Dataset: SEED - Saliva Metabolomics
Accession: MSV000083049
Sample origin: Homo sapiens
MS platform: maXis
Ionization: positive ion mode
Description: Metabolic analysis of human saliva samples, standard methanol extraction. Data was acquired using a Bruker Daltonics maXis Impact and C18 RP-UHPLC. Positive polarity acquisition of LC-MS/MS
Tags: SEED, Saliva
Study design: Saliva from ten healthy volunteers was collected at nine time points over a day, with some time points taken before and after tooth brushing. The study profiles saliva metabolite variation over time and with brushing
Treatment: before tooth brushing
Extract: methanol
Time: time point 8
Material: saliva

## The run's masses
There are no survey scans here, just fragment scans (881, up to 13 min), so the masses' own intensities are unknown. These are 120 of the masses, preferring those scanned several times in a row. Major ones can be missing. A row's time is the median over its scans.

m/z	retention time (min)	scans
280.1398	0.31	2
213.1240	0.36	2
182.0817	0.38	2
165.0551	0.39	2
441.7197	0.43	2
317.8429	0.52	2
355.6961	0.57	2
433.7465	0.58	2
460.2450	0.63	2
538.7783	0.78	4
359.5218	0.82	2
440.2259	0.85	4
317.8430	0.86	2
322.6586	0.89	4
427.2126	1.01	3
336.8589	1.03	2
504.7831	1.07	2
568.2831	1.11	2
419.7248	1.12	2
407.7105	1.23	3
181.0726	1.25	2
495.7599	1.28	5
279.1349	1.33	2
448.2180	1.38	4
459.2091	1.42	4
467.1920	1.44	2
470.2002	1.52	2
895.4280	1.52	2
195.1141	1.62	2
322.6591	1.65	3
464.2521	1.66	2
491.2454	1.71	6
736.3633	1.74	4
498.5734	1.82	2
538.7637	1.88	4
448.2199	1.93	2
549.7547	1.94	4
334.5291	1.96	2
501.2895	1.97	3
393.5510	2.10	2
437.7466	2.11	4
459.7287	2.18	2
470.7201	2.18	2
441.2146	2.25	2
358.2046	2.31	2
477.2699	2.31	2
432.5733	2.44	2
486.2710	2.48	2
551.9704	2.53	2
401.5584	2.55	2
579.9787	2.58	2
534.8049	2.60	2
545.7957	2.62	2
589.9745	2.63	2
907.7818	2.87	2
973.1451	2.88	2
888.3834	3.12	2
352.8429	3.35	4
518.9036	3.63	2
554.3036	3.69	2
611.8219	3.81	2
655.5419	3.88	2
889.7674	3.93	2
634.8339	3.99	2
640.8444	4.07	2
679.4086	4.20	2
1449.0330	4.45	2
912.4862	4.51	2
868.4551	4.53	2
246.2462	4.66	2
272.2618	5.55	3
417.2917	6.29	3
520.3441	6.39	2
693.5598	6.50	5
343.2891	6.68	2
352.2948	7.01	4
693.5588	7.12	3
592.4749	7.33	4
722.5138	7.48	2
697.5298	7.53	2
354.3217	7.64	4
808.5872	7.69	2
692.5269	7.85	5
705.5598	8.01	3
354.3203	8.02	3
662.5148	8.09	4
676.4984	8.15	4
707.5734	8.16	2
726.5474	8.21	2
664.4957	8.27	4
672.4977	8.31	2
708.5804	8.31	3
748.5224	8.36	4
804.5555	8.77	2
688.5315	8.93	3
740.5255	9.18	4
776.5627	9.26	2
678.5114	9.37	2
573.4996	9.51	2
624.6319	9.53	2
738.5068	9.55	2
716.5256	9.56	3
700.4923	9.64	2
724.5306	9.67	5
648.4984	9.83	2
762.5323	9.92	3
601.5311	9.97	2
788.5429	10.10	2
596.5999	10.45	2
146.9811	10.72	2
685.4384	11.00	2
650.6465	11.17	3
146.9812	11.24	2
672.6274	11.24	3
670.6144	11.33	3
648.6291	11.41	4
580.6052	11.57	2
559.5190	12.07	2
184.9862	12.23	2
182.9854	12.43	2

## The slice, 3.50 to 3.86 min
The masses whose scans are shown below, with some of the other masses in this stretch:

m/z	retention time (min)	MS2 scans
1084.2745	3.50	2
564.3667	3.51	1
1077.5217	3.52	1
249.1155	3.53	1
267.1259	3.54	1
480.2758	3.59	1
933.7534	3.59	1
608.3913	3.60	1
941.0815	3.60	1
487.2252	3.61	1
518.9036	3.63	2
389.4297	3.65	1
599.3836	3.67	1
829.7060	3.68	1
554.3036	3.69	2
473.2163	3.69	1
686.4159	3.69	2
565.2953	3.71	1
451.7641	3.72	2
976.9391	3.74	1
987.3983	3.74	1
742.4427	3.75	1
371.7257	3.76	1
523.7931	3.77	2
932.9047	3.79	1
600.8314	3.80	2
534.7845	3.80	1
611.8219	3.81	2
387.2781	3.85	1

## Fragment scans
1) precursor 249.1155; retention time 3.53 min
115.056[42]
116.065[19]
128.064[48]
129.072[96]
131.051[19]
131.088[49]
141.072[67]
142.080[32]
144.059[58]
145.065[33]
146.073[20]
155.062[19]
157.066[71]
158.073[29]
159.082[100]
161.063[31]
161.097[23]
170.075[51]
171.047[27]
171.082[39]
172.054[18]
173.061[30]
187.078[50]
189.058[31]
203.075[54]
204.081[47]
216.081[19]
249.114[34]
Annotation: Losses from the precursor: C2H6O to 203.075. Small ions: 141.072 C11H9+, 129.072 C10H9+. Formula: undetermined. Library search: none.

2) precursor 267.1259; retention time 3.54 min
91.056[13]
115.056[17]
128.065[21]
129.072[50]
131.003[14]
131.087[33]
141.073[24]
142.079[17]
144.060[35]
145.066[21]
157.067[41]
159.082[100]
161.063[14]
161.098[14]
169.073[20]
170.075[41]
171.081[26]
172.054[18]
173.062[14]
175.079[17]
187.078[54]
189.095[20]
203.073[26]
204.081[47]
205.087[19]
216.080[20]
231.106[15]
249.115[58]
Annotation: Losses from the precursor: H2O to 249.115, 2 H2O to 231.106. Small ions: 131.087 C10H11+, 129.072 C10H9+. Formula: undetermined. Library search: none.

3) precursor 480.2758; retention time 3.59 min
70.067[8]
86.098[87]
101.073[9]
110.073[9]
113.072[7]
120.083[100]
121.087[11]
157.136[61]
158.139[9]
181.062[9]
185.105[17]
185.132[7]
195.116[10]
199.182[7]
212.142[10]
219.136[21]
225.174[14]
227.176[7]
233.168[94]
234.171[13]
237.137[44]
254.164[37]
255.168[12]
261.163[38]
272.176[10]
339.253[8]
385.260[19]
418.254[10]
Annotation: Small ions: 113.072 C5H9N2O+, 86.098 C5H12N+. Formula: undetermined. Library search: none.

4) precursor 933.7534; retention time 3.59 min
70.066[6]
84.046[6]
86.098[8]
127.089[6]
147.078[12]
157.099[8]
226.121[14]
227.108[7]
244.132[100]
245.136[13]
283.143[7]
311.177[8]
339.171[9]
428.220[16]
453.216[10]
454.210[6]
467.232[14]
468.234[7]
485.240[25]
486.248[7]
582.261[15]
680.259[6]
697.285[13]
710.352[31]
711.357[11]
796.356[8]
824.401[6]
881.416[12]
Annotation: Small ions: 86.098 C5H12N+, 84.046 C4H6NO+, 70.066 C4H8N+. Formula: undetermined. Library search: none.

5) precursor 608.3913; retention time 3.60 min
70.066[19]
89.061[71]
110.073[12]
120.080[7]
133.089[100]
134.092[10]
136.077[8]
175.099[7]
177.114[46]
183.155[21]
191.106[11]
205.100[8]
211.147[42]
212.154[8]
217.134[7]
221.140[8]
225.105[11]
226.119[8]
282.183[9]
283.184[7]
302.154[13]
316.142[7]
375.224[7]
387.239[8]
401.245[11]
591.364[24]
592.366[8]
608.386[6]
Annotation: Ion formula probably C26H58NO14+. (p = 0.76).
Peak assignments: 608.386: precursor; 591.364: C26H55O14+; 316.142: C14H22NO7+; 302.154: C21H20NO+; 221.140: C10H21O5+; 177.114: C8H17O4+; 89.061: C4H9O2+

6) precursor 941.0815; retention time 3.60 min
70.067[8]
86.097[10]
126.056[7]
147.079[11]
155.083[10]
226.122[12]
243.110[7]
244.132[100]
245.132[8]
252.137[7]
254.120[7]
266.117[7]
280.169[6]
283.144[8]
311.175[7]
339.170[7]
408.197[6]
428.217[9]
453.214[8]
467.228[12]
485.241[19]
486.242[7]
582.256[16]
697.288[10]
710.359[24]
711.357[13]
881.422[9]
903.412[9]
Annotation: Small ions: 126.056 C6H8NO2+, 86.097 C5H12N+. Formula: undetermined. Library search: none.

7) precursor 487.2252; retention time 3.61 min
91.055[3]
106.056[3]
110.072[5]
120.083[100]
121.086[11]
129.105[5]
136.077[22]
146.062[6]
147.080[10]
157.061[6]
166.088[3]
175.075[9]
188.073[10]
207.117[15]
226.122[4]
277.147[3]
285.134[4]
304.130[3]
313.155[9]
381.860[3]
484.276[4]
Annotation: Likely formula C24H30N4O7 ([M+H]+, ion C24H31N4O7+). Some main peaks are unassigned, so the spectrum may be mixed.

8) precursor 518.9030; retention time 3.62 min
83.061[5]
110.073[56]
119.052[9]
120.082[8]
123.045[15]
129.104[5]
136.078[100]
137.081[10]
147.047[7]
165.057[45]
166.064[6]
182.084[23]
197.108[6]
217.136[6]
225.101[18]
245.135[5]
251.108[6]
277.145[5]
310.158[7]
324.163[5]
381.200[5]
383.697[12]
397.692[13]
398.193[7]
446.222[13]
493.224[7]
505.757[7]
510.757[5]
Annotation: Small ions: 123.045 C7H7O2+, 120.082 C8H10N+. Formula: undetermined. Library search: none.

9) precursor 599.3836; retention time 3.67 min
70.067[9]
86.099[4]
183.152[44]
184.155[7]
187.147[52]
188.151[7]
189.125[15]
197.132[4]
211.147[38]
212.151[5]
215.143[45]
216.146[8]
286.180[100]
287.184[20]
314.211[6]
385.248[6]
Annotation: Likely formula C28H50N6O8 ([M+H]+, ion C28H51N6O8+). (p = 0.82).
Peak assignments: 385.248: C18H33N4O5+; 189.125: C8H17N2O3+

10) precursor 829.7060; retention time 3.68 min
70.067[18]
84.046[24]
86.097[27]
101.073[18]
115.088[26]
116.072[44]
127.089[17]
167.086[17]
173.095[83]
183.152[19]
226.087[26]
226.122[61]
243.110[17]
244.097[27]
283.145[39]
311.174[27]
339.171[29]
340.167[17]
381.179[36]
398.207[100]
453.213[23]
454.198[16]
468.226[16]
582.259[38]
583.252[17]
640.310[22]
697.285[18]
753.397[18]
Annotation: Small ions: 116.072 C5H10NO2+, 115.088 C5H11N2O+, 86.097 C5H12N+, 70.067 C4H8N+. Formula: undetermined. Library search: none.

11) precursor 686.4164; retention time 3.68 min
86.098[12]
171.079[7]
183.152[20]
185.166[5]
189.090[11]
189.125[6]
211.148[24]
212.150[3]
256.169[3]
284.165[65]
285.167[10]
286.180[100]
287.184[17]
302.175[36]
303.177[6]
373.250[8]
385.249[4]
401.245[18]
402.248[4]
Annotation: Likely formula C31H55N7O10 ([M+H]+, ion C31H56N7O10+). This scan alone may not settle the call. (p = 0.84).
Peak assignments: 401.245: C23H33N2O4+; 373.250: C22H33N2O3+; 211.148: C16H19+; 189.125: C8H17N2O3+; 189.090: C8H9N6+; 185.166: C10H21N2O+

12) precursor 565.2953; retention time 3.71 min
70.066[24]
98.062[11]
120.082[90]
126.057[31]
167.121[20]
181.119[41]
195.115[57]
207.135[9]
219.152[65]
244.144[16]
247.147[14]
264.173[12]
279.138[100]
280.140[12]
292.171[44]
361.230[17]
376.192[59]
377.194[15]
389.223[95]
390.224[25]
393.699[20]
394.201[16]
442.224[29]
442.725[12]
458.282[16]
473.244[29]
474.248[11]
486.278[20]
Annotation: Small ions: 120.082 C8H10N+, 70.066 C4H8N+. Formula: undetermined. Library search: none.

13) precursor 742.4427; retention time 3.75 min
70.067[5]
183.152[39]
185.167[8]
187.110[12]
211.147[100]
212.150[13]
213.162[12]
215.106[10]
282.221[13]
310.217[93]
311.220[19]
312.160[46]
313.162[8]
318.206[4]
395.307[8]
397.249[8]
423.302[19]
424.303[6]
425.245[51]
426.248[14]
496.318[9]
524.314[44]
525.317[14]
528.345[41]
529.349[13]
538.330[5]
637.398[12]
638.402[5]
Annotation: Likely formula C34H59N7O11 ([M+H]+, ion C34H60N7O11+). (p = 0.96).
Peak assignments: 637.398: C31H53N6O8+; 538.330: C31H44N3O5+; 524.314: C25H42N5O7+; 496.318: C24H42N5O6+; 425.245: C22H35NO7+•; 423.302: C27H39N2O2+; 397.249: C24H33N2O3+; 395.307: C26H39N2O+; 310.217: C21H28NO+; 282.221: C20H28N+; 215.106: C10H11N6+; 187.110: C11H13N3+•

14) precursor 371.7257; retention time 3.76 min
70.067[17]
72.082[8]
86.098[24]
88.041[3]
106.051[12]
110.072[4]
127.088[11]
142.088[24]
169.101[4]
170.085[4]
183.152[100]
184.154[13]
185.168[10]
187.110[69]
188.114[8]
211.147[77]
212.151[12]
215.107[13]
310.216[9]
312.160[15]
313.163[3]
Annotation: Small ions: 142.088 C7H12NO2+, 127.088 C6H11N2O+, 72.082 C4H10N+. Formula: undetermined. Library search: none.

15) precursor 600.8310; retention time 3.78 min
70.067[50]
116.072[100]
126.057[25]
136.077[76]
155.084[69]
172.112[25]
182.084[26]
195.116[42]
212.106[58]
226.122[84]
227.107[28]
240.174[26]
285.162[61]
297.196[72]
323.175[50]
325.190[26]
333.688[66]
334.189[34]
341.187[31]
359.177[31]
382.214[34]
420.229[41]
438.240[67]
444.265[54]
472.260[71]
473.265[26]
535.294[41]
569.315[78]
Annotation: Small ions: 136.077 C8H10NO+, 70.067 C4H8N+. Formula: undetermined. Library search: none.

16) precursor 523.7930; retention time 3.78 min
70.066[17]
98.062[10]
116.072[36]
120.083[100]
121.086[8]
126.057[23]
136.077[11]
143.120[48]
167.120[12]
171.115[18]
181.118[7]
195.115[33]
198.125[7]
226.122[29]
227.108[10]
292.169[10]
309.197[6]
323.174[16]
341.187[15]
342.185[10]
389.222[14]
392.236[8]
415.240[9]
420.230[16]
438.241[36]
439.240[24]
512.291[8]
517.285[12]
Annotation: Small ions: 167.120 C9H15N2O+, 136.077 C8H10NO+, 116.072 C5H10NO2+, 70.066 C4H8N+. Formula: undetermined. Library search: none.

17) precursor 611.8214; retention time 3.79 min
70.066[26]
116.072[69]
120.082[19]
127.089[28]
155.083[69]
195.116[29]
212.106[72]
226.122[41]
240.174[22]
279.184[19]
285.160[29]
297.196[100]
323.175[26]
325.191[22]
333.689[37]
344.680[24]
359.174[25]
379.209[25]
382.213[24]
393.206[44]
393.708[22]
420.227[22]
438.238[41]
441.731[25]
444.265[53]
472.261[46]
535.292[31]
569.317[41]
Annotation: Small ions: 120.082 C8H10N+, 116.072 C5H10NO2+, 70.066 C4H8N+. Formula: undetermined. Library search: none.

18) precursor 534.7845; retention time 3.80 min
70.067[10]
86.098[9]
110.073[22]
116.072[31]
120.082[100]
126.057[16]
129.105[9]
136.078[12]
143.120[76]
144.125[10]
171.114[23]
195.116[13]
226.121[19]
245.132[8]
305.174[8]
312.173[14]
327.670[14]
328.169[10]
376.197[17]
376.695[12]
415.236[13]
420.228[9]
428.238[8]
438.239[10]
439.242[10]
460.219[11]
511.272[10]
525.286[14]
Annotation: Small ions: 120.082 C8H10N+, 116.072 C5H10NO2+, 86.098 C5H12N+. Formula: undetermined. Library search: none.

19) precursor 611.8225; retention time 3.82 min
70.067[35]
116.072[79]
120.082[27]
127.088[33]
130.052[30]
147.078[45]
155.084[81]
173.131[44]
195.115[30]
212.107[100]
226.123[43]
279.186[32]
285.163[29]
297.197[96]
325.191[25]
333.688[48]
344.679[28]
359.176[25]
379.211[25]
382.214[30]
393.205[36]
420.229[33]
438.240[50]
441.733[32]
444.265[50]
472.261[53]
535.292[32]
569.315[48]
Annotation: Small ions: 127.088 C6H11N2O+, 120.082 C8H10N+, 116.072 C5H10NO2+. Formula: undetermined. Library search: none.

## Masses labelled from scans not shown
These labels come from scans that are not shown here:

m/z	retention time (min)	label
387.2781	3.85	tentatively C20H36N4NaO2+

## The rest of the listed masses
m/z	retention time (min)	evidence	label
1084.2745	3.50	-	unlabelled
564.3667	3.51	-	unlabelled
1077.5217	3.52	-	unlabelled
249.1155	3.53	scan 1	unlabelled
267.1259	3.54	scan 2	unlabelled
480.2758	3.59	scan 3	unlabelled
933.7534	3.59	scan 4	unlabelled
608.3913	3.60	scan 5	tentatively C26H58NO14+
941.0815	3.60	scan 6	unlabelled
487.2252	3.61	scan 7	probably C24H30N4O7 [M+H]+ (the spectrum may be mixed)
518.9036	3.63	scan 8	unlabelled
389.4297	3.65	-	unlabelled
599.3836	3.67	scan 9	probably C28H50N6O8 [M+H]+
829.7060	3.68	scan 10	unlabelled
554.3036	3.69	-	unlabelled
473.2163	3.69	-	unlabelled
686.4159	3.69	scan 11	probably C31H55N7O10 [M+H]+
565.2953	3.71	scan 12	unlabelled
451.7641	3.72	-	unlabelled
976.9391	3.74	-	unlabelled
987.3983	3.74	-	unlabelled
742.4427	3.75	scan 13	probably C34H59N7O11 [M+H]+
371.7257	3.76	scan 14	unlabelled
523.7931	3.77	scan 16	unlabelled
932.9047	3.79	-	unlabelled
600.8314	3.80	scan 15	unlabelled
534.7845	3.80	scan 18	unlabelled
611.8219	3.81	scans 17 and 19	unlabelled